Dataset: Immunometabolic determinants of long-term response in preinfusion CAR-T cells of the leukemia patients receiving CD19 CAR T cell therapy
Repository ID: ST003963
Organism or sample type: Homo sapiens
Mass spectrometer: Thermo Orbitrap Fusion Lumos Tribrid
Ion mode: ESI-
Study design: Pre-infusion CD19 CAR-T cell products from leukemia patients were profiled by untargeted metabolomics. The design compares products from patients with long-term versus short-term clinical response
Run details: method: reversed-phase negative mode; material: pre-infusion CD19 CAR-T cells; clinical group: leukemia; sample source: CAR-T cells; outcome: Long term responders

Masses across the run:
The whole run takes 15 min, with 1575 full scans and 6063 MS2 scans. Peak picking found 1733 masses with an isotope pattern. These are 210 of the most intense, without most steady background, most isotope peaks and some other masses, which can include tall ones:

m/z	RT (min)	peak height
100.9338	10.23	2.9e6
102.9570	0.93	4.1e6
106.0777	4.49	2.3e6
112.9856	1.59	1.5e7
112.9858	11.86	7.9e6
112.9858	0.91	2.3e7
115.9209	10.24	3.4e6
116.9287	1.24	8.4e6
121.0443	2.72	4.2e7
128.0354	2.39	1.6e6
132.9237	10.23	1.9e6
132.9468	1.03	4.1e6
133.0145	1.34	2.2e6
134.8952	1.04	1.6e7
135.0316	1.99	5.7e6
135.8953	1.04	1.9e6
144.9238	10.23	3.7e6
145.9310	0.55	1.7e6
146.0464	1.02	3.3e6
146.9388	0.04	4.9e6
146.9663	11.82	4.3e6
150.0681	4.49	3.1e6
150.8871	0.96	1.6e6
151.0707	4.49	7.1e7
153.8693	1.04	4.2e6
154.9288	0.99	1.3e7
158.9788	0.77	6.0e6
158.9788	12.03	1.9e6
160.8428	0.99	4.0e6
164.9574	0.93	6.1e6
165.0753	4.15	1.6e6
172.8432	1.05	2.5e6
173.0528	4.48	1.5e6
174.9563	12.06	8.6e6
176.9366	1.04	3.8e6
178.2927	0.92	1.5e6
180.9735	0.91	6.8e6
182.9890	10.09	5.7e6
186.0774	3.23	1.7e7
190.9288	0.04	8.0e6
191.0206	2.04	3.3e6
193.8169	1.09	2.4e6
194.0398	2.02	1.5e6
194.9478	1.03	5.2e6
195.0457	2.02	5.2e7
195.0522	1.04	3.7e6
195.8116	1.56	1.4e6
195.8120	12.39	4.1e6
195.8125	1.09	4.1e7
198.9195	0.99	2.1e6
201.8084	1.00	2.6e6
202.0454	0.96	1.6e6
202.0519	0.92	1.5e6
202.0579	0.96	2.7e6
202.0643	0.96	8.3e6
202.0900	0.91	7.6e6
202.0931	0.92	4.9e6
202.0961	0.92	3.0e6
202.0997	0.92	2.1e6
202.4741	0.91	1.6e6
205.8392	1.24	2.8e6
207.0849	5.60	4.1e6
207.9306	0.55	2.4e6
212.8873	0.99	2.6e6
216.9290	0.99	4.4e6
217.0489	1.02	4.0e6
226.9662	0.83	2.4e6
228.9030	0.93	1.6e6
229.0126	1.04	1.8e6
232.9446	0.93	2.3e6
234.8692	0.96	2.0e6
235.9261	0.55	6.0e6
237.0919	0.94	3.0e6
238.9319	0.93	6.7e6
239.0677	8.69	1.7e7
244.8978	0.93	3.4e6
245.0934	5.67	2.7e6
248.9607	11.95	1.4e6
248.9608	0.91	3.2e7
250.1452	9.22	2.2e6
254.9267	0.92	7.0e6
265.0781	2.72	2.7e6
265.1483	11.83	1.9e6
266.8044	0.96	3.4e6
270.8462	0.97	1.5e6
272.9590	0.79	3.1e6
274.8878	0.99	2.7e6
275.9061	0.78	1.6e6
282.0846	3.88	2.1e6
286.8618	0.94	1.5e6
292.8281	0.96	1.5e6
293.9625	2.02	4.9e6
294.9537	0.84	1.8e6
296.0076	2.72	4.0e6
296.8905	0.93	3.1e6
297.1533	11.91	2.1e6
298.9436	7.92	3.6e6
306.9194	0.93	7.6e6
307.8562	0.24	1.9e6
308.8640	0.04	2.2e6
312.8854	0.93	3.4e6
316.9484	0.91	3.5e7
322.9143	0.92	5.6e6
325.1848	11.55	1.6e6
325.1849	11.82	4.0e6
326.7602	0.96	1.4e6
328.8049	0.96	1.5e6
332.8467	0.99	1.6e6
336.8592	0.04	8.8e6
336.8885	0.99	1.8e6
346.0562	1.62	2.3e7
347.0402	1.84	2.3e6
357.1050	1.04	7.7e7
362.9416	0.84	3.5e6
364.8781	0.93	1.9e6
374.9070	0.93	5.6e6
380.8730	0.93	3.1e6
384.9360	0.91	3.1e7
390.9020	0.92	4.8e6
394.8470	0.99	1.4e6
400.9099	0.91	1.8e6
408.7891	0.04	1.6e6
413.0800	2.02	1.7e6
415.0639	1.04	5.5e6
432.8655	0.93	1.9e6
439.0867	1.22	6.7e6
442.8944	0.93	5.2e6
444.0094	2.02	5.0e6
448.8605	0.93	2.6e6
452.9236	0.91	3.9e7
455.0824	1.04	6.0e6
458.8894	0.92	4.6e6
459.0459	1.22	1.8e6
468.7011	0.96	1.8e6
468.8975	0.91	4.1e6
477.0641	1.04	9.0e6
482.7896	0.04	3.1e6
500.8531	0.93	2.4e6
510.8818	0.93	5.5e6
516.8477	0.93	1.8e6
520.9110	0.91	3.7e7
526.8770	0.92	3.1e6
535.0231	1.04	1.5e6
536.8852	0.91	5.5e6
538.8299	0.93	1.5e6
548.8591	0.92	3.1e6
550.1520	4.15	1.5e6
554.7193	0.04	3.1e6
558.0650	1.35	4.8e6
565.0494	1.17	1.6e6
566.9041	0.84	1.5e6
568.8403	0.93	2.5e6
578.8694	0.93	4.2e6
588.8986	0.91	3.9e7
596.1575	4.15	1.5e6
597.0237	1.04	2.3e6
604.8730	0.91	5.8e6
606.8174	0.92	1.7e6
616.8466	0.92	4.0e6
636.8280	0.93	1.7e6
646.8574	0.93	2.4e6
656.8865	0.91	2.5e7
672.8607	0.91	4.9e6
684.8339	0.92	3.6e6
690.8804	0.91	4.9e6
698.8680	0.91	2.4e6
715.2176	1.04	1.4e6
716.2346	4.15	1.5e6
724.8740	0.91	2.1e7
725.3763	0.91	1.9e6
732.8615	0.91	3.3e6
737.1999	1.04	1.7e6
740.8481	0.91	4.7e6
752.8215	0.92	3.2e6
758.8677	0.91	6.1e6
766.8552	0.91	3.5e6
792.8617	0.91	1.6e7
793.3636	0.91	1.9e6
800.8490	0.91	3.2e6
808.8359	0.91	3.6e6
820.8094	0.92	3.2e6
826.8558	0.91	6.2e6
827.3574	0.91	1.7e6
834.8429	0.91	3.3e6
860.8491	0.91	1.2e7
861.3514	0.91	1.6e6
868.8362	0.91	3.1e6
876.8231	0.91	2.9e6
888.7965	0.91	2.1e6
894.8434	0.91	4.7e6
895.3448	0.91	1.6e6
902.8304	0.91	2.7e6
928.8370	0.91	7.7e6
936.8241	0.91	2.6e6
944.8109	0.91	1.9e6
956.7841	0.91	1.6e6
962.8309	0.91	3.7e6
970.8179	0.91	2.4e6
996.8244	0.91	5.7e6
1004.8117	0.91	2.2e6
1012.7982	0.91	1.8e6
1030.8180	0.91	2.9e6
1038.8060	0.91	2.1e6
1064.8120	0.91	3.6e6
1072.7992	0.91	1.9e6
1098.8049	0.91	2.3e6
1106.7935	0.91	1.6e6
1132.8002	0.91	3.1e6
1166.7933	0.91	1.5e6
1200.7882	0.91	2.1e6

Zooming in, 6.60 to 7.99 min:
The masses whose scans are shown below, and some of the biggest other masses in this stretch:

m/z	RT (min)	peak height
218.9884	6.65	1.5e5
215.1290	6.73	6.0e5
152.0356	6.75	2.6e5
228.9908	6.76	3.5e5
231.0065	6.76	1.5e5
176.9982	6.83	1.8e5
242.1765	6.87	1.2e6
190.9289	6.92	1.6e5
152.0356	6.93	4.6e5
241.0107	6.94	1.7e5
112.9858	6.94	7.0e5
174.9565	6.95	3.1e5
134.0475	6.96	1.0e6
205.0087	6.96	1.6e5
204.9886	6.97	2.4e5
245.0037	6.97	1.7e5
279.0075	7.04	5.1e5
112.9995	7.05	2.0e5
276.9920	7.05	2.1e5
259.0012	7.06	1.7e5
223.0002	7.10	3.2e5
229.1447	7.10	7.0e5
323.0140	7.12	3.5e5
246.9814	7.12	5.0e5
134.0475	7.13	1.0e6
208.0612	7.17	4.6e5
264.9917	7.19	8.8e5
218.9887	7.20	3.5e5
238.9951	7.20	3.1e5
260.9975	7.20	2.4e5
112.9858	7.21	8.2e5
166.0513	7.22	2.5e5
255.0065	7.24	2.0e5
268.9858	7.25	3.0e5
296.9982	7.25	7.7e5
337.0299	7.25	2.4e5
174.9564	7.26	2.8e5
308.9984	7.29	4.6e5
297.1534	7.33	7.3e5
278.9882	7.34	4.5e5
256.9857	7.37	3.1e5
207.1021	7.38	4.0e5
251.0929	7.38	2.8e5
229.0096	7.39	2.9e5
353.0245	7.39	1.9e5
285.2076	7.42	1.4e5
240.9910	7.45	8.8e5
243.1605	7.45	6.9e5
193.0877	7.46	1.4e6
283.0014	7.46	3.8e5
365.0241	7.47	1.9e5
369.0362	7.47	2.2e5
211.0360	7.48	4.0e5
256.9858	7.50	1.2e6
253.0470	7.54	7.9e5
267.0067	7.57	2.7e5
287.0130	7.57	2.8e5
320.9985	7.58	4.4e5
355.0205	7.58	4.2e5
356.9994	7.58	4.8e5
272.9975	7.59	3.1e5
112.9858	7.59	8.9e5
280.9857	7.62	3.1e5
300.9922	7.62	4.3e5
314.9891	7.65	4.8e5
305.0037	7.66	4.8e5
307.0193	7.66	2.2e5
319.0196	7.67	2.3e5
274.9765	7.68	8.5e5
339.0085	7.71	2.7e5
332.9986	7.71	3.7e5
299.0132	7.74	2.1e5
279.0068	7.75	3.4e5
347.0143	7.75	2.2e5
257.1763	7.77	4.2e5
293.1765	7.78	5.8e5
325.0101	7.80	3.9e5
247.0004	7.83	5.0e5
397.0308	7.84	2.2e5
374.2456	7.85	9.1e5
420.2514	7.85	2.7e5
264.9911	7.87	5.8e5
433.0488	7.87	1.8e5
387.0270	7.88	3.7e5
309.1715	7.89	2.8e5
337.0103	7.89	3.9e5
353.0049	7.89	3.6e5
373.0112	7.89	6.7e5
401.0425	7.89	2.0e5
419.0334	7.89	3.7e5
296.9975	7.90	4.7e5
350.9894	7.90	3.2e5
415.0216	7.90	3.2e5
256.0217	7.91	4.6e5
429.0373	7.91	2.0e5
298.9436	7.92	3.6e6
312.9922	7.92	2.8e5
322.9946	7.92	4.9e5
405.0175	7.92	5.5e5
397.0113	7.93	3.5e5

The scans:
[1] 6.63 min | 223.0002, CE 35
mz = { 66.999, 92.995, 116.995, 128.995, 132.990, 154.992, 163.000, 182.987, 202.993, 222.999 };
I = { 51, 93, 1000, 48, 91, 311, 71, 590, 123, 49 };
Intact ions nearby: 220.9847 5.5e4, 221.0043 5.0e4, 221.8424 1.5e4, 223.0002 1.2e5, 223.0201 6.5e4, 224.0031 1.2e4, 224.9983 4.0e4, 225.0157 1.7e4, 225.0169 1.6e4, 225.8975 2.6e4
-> Likely formula C6H3F7O ([M-H]-, ion C6H2F7O-).
Annotated peaks: 66.999 C4F-; 92.995 C3F3-; 116.995 C5F3-; 154.992 C5F5- (loss of CH2F2O); 202.993 C6HF6O- (loss of HF); 222.999 C6H2F7O- precursor

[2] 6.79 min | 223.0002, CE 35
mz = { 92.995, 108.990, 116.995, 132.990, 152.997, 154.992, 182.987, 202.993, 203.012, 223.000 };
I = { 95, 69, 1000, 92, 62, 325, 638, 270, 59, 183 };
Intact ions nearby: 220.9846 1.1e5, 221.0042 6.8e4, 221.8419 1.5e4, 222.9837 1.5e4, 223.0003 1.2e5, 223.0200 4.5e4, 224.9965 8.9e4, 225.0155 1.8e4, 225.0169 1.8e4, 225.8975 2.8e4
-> Likely formula C6H3F7O ([M-H]-, ion C6H2F7O-).
Annotated peaks: 92.995 C3F3-; 108.990 C3F3O-; 116.995 C5F3-; 152.997 C5HF4O- (loss of CHF3); 202.993 C6HF6O- (loss of HF); 223.000 C6H2F7O- precursor

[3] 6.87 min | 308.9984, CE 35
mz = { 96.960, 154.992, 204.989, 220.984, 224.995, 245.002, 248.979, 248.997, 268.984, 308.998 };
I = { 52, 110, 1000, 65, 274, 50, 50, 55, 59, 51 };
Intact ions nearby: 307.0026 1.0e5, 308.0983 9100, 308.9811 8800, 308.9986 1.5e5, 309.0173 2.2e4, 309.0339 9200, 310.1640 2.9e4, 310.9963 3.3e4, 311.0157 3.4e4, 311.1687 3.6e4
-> Best ion formula, uncertain: C7H5F7NaO4-. Another ion of the same compound would help confirm this.
Annotated peaks: 224.995 C6H3F5NaO2- (loss of CH2F2O2); 245.002 C6H4F6NaO2- (loss of CHFO2); 248.979 C7F7O2-; 248.997 C5H4F6NaO3- (loss of C2HFO); 308.998 C7H5F7NaO4- precursor

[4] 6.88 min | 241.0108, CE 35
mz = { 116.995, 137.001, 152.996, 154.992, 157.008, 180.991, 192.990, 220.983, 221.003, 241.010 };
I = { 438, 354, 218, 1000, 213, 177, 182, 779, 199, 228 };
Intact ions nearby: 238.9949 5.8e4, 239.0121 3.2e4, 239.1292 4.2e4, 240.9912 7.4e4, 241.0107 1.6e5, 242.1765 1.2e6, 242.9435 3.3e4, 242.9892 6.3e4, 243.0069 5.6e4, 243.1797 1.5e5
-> Composition C6H4F7O2-; not identified further.
Annotated peaks: 116.995 C5F3-; 137.001 C5HF4-; 152.996 C5HF4O-; 154.992 C5F5-; 157.008 C5H2F5- (loss of CH2F2O2); 241.010 C6H4F7O2- precursor

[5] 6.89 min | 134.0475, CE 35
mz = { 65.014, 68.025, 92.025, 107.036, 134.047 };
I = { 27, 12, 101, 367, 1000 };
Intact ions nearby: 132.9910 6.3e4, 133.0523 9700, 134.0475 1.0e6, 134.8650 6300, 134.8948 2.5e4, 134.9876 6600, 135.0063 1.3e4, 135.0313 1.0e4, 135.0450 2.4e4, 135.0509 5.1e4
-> [M-H]- of Adenine (C5H5N5); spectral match. n1c[nH]c2ncnc(N)c12 Regioisomers cannot be ruled out by MS2. Class: Organoheterocyclic compounds / Imidazopyrimidines.
Annotated peaks: 65.014 C3HN2- (loss of C2H3N3); 92.025 C4H2N3- (loss of CH2N2); 107.036 C4H3N4- (loss of HCN); 134.047 C5H4N5- precursor

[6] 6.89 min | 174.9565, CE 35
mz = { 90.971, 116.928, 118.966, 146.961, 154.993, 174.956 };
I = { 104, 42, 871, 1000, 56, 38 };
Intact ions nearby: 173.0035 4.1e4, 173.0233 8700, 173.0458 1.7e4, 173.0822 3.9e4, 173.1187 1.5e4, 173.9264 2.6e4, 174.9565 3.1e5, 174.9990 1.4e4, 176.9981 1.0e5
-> Likely calcium adduct ion: CaC3H3O6-.

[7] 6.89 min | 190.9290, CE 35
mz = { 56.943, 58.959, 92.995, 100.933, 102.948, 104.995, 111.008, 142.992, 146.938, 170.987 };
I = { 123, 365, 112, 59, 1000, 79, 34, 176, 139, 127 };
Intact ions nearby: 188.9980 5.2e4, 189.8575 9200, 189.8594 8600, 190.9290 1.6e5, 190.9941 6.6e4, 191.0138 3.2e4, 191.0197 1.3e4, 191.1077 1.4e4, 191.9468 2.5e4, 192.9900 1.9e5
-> Likely inorganic or metal-containing ion.

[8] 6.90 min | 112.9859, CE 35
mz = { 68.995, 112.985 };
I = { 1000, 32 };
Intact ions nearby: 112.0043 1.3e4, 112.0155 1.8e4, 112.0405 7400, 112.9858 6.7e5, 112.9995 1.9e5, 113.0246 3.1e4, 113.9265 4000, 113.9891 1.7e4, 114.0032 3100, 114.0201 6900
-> Likely formula C2HF3O2 ([M-H]-, ion C2F3O2-). This scan alone may not settle the call.
Chance of each structure for C2HF3O2 [M-H]-: Trifluoroacetic acid, O=C(O)C(F)(F)F: 0.39; 2,2-difluoro-2-hydroxyacetyl fluoride, O=C(F)C(O)(F)F: 0.08; difluoromethyl carbonofluoridate, O=C(F)OC(F)F: 0.04; none of these: 0.49
Annotated peaks: 68.995 CF3- (loss of CO2); 112.985 C2F3O2- precursor

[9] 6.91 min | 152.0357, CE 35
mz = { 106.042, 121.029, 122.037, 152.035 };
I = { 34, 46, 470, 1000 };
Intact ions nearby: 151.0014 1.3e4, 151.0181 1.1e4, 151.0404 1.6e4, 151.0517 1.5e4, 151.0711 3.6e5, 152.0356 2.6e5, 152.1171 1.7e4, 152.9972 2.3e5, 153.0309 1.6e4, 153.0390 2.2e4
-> Likely formula C7H7NO3 ([M-H]-, ion C7H6NO3-).

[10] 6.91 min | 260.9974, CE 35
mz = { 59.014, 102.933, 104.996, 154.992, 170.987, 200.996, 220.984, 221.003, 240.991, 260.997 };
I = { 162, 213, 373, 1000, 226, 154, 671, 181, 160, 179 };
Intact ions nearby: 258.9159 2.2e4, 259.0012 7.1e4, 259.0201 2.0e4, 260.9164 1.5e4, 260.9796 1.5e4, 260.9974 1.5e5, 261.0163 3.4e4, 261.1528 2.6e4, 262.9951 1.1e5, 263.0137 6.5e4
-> Neutral losses: HF to 240.991. Formula: undetermined. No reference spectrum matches.

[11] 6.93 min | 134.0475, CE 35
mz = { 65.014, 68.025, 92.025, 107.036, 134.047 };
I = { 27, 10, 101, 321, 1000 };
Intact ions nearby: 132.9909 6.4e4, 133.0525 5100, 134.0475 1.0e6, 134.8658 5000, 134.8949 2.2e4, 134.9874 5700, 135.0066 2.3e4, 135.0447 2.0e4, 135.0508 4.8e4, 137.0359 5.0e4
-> Best structure, with high confidence: Adenine, Nc1nc[nH]c2ncnc1-2 (C5H5N5, [M-H]-).
Chance of each structure for C5H5N5 [M-H]-: Adenine, Nc1nc[nH]c2ncnc1-2: 0.95; none of these: 0.05
Annotated peaks: 65.014 C3HN2- (loss of C2H3N3); 92.025 C4H2N3- (loss of CH2N2); 107.036 C4H3N4- (loss of HCN); 134.047 C5H4N5- precursor

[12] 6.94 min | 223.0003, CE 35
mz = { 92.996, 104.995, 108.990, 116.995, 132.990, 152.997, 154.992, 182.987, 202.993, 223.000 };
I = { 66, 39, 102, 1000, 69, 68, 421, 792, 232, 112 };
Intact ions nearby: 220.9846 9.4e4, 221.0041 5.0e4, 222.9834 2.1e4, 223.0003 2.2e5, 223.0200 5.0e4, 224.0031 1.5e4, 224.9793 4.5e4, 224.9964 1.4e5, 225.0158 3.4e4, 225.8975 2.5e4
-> Likely formula C6H3F7O ([M-H]-, ion C6H2F7O-).
Annotated peaks: 92.996 C3F3-; 108.990 C3F3O-; 116.995 C5F3-; 152.997 C5HF4O- (loss of CHF3); 202.993 C6HF6O- (loss of HF); 223.000 C6H2F7O- precursor

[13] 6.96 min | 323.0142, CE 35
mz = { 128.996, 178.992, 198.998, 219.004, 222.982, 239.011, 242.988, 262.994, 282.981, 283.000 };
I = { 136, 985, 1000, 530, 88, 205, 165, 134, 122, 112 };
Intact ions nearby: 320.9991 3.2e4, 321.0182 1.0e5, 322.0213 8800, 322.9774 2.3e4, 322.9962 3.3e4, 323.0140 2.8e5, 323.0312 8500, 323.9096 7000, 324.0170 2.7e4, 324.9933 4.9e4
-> The ion is best explained as C8H11F3O8P-.
Annotated peaks: 178.992 C2H6F2O5P-; 198.998 C2H7F3O5P-; 219.004 C5H7F3O4P-; 222.982 C3H6F2O7P-; 239.011 C7H9FO6P- (loss of CH2F2O2); 262.994 C6H7F3O6P- (loss of C2H4O2)

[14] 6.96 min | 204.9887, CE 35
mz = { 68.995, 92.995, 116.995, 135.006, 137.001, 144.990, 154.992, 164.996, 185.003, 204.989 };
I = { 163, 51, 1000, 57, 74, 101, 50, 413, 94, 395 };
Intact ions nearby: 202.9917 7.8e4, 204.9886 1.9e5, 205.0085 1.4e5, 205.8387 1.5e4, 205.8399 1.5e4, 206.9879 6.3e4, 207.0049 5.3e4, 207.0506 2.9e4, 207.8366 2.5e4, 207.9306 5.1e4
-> Best ion formula, uncertain: C6F7-. Another ion of the same compound would help confirm this. Much of the strong signal is not assigned to this ion.

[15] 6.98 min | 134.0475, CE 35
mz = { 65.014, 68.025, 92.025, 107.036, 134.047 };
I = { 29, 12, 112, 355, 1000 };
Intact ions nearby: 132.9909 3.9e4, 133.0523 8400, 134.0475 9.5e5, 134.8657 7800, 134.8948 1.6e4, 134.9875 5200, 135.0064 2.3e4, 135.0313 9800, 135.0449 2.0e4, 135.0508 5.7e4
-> Best structure, with high confidence: Adenine, Nc1nc[nH]c2ncnc1-2 (C5H5N5, [M-H]-).
Chance of each structure for C5H5N5 [M-H]-: Adenine, Nc1nc[nH]c2ncnc1-2: 0.95; none of these: 0.05
Annotated peaks: 65.014 C3HN2- (loss of C2H3N3); 92.025 C4H2N3- (loss of CH2N2); 107.036 C4H3N4- (loss of HCN); 134.047 C5H4N5- precursor

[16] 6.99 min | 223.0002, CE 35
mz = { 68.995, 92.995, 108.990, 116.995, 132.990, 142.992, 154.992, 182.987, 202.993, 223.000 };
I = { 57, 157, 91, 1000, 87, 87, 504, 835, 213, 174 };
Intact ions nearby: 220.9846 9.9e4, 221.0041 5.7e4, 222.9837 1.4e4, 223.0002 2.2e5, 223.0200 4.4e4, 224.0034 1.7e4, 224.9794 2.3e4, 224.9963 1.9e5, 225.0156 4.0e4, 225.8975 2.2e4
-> Likely formula C6H3F7O ([M-H]-, ion C6H2F7O-).
Annotated peaks: 68.995 CF3-; 92.995 C3F3-; 108.990 C3F3O-; 116.995 C5F3-; 142.992 C4F5- (loss of C2H2F2O); 202.993 C6HF6O- (loss of HF); 223.000 C6H2F7O- precursor

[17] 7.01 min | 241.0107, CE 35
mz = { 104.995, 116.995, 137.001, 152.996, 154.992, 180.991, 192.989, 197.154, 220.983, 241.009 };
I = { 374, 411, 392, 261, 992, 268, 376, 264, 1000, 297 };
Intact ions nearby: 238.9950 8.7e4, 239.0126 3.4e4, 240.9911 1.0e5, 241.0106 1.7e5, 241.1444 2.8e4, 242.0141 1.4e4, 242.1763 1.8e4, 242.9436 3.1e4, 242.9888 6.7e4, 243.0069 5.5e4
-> Composition C6H4F7O2-; not identified further.
Annotated peaks: 104.995 C4F3-; 116.995 C5F3-; 137.001 C5HF4-; 152.996 C5HF4O-; 154.992 C5F5-; 192.989 C5F7- (loss of CH4O2); 241.009 C6H4F7O2- precursor

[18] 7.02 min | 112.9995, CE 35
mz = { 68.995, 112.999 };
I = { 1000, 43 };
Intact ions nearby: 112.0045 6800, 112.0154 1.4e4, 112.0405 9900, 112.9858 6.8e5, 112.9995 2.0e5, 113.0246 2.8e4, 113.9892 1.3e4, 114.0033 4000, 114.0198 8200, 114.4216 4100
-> Composition C3HN2O3-; not identified further. Much of the strong signal is not assigned to this ion. The spectrum may be mixed.

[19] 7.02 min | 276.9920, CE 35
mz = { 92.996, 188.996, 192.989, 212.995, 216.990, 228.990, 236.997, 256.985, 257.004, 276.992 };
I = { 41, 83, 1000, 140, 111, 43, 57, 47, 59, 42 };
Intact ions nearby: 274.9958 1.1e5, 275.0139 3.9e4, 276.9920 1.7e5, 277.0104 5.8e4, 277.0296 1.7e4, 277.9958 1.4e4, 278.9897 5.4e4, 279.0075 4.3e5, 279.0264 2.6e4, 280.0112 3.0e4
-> Best ion formula, uncertain: C6H4F6NaO4-. Another ion of the same compound would help confirm this.
Annotated peaks: 192.989 C5H2F4NaO2- (loss of CH2F2O2); 212.995 C5H3F5NaO2- (loss of CHFO2); 216.990 C4H3F5NaO3- (loss of C2HFO); 228.990 C5H3F5NaO3- (loss of CHFO); 256.985 C6H3F5NaO4- (loss of HF); 276.992 C6H4F6NaO4- precursor

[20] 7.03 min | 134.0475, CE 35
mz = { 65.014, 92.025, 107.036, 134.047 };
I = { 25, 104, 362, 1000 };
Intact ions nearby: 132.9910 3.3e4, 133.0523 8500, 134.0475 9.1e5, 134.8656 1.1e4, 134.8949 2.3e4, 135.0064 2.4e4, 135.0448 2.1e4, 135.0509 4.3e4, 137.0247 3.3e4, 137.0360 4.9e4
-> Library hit: Adenine; C5H5N5; [M-H]-; Nc1ncnc2[nH]cnc12. Class: Imidazopyrimidines.
Annotated peaks: 65.014 C3HN2- (loss of C2H3N3); 92.025 C4H2N3- (loss of CH2N2); 107.036 C4H3N4- (loss of HCN); 134.047 C5H4N5- precursor

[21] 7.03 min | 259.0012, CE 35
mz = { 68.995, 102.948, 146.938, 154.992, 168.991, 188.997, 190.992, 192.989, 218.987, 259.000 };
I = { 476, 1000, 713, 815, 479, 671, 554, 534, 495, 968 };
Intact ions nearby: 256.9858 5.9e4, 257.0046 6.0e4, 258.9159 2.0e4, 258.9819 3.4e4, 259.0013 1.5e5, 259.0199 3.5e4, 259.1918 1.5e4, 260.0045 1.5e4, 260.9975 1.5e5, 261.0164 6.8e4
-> Formula: undetermined. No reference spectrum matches.

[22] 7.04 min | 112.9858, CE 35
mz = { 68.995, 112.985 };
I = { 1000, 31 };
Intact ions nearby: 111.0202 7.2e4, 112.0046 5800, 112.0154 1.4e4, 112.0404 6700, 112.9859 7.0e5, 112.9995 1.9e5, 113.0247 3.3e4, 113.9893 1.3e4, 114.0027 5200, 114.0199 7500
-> Composition C2F3O2-; not identified further. Likely class: Carboxylic acids and derivatives. Possibly formed in the source.
Annotated peaks: 68.995 CF3- (loss of CO2); 112.985 C2F3O2- precursor

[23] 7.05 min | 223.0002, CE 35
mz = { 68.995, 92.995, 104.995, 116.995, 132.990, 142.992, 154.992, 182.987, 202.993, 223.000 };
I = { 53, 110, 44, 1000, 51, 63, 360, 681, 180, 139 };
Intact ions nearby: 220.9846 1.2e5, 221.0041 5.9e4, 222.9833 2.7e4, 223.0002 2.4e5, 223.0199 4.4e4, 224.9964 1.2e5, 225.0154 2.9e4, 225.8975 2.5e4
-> Likely formula C6H3F7O ([M-H]-, ion C6H2F7O-).
Annotated peaks: 68.995 CF3-; 92.995 C3F3-; 104.995 C4F3-; 116.995 C5F3-; 142.992 C4F5- (loss of C2H2F2O); 202.993 C6HF6O- (loss of HF); 223.000 C6H2F7O- precursor

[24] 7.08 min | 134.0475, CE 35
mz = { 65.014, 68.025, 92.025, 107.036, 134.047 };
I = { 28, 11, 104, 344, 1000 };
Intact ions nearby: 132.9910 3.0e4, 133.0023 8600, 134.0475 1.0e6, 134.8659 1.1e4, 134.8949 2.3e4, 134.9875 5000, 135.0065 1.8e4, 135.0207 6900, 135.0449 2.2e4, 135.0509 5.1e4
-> Best structure, with high confidence: Adenine, Nc1nc[nH]c2ncnc1-2 (C5H5N5, [M-H]-).
Chance of each structure for C5H5N5 [M-H]-: Adenine, Nc1nc[nH]c2ncnc1-2: 0.95; none of these: 0.05
Annotated peaks: 65.014 C3HN2- (loss of C2H3N3); 92.025 C4H2N3- (loss of CH2N2); 107.036 C4H3N4- (loss of HCN); 134.047 C5H4N5- precursor

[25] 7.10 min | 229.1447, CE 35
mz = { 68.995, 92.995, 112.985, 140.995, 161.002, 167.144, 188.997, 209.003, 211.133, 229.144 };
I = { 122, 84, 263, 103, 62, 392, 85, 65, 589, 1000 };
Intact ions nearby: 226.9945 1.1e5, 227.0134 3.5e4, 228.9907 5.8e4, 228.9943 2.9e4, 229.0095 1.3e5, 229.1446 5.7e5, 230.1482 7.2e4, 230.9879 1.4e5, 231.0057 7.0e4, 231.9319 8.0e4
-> A weak lead: FA 12:1;O2, C12H22O4, [M-H]-.
Annotated peaks: 167.144 C11H19O- (loss of CH2O3); 211.133 C12H19O3- (loss of H2O); 229.144 C12H21O4- precursor

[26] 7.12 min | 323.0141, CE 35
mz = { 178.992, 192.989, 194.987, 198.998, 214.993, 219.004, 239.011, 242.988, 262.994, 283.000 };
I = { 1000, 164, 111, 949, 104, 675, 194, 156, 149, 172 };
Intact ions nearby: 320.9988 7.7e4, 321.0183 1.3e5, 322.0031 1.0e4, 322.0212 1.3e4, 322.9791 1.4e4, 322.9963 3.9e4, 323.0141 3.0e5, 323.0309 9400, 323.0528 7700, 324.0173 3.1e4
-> Level 4: C8H11F3O8P-.
Annotated peaks: 178.992 C2H6F2O5P-; 194.987 C2H6F2O6P-; 198.998 C2H7F3O5P-; 219.004 C5H7F3O4P-; 239.011 C7H9FO6P- (loss of CH2F2O2); 262.994 C6H7F3O6P- (loss of C2H4O2)

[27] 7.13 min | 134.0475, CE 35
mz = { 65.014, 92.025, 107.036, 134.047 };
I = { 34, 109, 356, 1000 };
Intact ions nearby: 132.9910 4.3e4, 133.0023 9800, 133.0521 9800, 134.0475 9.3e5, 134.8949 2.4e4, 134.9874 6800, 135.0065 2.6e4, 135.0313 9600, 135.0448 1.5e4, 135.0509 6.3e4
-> Best structure, with high confidence: Adenine, Nc1nc[nH]c2ncnc1-2 (C5H5N5, [M-H]-).
Chance of each structure for C5H5N5 [M-H]-: Adenine, Nc1nc[nH]c2ncnc1-2: 0.95; none of these: 0.05
Annotated peaks: 65.014 C3HN2- (loss of C2H3N3); 92.025 C4H2N3- (loss of CH2N2); 107.036 C4H3N4- (loss of HCN); 134.047 C5H4N5- precursor

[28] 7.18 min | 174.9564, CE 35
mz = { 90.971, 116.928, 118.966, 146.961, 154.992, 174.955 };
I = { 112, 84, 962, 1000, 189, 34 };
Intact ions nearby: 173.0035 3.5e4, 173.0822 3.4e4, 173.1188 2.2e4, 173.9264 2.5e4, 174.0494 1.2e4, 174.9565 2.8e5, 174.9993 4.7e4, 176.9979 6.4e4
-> Likely calcium adduct ion: CaC3H3O6-.

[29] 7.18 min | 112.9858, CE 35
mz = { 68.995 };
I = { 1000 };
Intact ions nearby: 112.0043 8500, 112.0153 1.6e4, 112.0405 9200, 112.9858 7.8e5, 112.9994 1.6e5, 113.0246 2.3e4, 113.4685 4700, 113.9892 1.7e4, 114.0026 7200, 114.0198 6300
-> Likely formula C2HF3O2 ([M-H]-, ion C2F3O2-). This scan alone may not settle the call.
Chance of each structure for C2HF3O2 [M-H]-: Trifluoroacetic acid, O=C(O)C(F)(F)F: 0.48; 2,2-difluoro-2-hydroxyacetyl fluoride, O=C(F)C(O)(F)F: 0.09; 3,3,4-trifluorodioxetane, FC1OOC1(F)F: 0.04; none of these: 0.39
Annotated peaks: 68.995 CF3- (loss of CO2)

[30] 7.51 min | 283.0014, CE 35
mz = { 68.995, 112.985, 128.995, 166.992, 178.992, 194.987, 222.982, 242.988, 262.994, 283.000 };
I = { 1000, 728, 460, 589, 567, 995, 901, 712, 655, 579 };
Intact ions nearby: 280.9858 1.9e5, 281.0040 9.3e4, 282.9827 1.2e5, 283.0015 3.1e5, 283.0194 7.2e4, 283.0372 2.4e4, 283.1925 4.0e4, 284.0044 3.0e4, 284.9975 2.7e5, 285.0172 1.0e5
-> Neutral losses: HF to 262.994. Formula: undetermined. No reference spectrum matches.

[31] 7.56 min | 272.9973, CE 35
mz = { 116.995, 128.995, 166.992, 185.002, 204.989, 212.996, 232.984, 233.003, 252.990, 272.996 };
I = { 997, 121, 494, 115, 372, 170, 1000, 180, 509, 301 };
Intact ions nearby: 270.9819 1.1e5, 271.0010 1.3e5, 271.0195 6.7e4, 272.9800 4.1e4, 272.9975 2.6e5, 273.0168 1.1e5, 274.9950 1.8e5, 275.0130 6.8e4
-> Neutral losses: HF to 252.990. Formula: undetermined. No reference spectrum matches.

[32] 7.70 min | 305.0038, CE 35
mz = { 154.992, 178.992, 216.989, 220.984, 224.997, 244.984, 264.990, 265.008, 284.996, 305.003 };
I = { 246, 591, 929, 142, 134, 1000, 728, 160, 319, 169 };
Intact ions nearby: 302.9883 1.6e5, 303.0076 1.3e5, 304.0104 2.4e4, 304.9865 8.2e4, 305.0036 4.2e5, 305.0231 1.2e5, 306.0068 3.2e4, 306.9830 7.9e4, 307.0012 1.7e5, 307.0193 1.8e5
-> Likely metal adduct ion.

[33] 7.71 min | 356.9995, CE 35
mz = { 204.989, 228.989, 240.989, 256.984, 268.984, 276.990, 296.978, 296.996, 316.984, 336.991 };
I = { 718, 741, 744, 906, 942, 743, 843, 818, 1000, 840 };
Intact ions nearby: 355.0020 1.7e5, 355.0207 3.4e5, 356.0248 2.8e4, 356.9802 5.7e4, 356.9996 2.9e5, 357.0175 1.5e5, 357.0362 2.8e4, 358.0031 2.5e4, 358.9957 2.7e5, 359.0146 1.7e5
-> Neutral losses: HF to 336.991, C2H4O2 to 296.978. Formula: undetermined. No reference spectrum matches.

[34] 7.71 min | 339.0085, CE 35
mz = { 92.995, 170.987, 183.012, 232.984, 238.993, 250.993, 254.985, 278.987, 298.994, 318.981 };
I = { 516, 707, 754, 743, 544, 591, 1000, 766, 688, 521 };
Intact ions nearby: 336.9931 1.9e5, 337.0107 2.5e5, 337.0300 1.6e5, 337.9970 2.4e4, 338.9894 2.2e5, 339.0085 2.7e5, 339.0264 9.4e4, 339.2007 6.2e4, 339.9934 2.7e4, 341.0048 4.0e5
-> Neutral losses: C2H4O2 to 278.987. Formula: undetermined. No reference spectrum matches. The spectrum may be mixed.

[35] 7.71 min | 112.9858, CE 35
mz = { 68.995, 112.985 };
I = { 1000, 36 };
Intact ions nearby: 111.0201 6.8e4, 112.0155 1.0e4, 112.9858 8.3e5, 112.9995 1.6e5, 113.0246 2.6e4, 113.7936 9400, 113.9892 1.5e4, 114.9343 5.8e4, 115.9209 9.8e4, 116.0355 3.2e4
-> [M-H]- of C2HF3O2; best candidate, uncertain: Trifluoroacetic acid, O=C(O)C(F)(F)F. This scan alone may not settle the call.
Chance of each structure for C2HF3O2 [M-H]-: Trifluoroacetic acid, O=C(O)C(F)(F)F: 0.55; 2,2-difluoro-2-hydroxyacetyl fluoride, O=C(F)C(O)(F)F: 0.07; 3,3,4-trifluorodioxetane, FC1OOC1(F)F: 0.03; none of these: 0.35
Annotated peaks: 68.995 CF3- (loss of CO2); 112.985 C2F3O2- precursor

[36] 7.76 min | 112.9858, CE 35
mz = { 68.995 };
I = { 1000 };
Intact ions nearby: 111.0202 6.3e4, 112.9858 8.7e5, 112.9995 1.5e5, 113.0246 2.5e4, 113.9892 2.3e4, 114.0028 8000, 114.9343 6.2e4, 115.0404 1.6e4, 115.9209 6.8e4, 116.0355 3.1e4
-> Likely Trifluoroacetic acid, O=C(O)C(F)(F)F (C2HF3O2, [M-H]-). Likely class: Carboxylic acids and derivatives. This scan alone may not settle the call.
Chance of each structure for C2HF3O2 [M-H]-: Trifluoroacetic acid, O=C(O)C(F)(F)F: 0.77; none of these: 0.23
Annotated peaks: 68.995 CF3- (loss of CO2)

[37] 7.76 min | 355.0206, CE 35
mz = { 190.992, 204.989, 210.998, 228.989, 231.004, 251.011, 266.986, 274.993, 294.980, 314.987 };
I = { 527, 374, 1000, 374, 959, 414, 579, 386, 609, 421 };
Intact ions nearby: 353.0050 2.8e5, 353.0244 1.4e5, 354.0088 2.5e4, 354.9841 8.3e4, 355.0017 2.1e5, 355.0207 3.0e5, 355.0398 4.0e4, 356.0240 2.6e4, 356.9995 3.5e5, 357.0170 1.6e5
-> Likely metal adduct ion. The spectrum may be mixed.

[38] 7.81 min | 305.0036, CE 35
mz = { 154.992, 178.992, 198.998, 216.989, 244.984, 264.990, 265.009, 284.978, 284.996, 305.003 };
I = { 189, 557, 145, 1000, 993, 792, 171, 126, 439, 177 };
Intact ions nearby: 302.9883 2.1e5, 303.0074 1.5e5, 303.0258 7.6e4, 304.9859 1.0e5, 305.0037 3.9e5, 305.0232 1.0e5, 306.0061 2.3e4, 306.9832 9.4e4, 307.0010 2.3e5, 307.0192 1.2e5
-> Likely metal adduct ion.

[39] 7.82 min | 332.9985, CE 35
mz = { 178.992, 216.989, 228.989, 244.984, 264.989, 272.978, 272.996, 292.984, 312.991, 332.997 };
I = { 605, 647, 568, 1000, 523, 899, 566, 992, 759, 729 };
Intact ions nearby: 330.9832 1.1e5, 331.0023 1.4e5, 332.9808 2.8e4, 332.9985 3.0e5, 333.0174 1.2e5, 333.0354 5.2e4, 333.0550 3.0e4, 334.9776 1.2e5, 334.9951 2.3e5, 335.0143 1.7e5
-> Neutral losses: HF to 312.991. Formula: undetermined. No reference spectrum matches.

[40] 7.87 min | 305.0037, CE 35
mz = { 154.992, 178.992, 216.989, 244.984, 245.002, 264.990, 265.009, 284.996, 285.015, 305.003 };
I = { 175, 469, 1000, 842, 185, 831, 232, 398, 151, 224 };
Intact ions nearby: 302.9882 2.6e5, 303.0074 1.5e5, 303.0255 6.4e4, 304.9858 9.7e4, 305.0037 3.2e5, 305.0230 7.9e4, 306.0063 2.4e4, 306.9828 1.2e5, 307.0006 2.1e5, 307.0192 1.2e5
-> Likely metal adduct ion.

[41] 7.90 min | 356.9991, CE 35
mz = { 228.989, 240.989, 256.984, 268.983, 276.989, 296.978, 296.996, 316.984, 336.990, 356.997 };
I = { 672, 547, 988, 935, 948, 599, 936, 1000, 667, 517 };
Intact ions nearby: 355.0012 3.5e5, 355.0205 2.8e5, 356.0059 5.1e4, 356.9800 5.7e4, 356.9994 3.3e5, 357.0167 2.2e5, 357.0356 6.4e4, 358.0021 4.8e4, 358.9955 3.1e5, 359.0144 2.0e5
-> Neutral losses: HF to 336.990. Formula: undetermined. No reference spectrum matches. The spectrum may be mixed.

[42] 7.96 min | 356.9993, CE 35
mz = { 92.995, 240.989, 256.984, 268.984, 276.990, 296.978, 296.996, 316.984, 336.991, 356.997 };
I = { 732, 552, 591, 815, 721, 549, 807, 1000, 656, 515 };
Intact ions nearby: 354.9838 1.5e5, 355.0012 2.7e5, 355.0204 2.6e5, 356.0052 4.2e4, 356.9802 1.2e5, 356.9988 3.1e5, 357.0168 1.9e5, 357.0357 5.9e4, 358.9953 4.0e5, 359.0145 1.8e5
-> Neutral losses: HF to 336.991. Formula: undetermined. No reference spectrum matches. The spectrum may be mixed.

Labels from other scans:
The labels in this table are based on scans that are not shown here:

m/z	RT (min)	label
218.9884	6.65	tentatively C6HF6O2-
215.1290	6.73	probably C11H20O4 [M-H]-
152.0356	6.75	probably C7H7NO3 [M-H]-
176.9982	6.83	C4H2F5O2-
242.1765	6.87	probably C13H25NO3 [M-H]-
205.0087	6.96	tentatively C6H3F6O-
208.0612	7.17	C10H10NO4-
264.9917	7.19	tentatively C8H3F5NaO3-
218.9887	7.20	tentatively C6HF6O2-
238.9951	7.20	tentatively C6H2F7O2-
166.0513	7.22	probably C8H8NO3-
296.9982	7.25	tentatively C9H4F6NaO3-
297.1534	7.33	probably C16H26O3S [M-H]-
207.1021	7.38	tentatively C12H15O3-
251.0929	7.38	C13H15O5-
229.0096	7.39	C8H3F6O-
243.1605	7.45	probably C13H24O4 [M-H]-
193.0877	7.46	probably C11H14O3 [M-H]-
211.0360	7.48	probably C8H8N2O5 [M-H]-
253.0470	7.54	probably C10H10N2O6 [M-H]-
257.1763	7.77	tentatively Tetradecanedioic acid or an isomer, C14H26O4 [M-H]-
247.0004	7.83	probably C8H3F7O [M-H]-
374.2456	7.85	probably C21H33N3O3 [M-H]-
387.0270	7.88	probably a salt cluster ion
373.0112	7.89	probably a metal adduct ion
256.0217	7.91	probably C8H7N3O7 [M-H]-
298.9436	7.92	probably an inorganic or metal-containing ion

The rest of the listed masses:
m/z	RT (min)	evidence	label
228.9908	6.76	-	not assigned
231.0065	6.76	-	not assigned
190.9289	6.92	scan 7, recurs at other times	probably an inorganic or metal-containing ion (perhaps background, or a peak's tail)
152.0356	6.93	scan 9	probably C7H7NO3 [M-H]-
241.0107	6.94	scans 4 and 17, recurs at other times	C6H4F7O2- (perhaps background, or a peak's tail)
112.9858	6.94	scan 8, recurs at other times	probably C2HF3O2 [M-H]- (perhaps background, or a peak's tail)
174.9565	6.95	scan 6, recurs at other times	probably a calcium adduct ion (perhaps background, or a peak's tail)
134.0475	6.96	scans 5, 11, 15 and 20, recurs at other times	putatively Adenine, C5H5N5 [M-H]- (perhaps background, or a peak's tail)
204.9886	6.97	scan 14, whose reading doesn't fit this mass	not assigned
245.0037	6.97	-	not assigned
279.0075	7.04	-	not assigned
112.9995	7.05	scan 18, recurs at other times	probably C3HN2O3- (the spectrum may be mixed) (perhaps background, or a peak's tail)
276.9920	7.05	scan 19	tentatively C6H4F6NaO4-
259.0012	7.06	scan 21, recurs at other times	not assigned (perhaps background, or a peak's tail)
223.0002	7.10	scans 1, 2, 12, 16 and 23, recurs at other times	probably C6H3F7O [M-H]- (perhaps background, or a peak's tail)
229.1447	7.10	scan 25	tentatively FA 12:1;O2, C12H22O4 [M-H]-
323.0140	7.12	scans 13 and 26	C8H11F3O8P-
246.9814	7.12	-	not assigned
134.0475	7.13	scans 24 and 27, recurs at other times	Adenine, C5H5N5 [M-H]- (perhaps background, or a peak's tail)
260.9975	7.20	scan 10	not assigned
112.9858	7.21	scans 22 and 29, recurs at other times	probably C2HF3O2 [M-H]- (perhaps background, or a peak's tail)
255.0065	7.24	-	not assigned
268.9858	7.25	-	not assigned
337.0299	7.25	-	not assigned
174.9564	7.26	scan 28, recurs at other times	probably a calcium adduct ion (perhaps background, or a peak's tail)
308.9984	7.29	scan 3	tentatively C7H5F7NaO4-
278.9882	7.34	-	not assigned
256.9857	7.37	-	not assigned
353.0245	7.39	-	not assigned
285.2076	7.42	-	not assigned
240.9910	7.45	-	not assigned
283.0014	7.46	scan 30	not assigned
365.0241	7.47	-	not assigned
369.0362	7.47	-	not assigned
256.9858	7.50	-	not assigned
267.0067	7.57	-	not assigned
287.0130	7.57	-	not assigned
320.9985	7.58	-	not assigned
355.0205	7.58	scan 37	probably a metal adduct ion
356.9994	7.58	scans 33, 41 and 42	not assigned
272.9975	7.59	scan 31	not assigned
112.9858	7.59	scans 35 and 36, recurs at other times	likely Trifluoroacetic acid, C2HF3O2 [M-H]-, usually a lab contaminant (perhaps background, or a peak's tail)
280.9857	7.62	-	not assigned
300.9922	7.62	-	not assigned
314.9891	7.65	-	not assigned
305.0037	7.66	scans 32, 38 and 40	probably a metal adduct ion
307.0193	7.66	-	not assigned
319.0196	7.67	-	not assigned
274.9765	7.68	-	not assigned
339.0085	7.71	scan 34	not assigned
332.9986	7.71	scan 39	not assigned
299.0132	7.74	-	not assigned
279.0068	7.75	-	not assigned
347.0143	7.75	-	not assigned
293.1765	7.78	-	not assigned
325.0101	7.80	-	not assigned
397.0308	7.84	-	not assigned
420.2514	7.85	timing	probably [M+HCOO]- of the molecule that gives 374.2456 (C21H33N3O3)
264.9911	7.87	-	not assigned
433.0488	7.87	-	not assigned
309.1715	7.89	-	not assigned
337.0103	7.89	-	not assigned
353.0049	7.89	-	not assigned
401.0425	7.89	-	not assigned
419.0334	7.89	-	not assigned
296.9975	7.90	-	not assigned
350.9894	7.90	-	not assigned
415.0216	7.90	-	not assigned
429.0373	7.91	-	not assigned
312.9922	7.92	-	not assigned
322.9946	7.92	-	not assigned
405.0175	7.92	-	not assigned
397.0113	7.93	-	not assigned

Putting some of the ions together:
- At 7.85 min, 2 masses probably come from one molecule, C21H33N3O3: 374.2456 [M-H]- and 420.2514 [M+HCOO]-.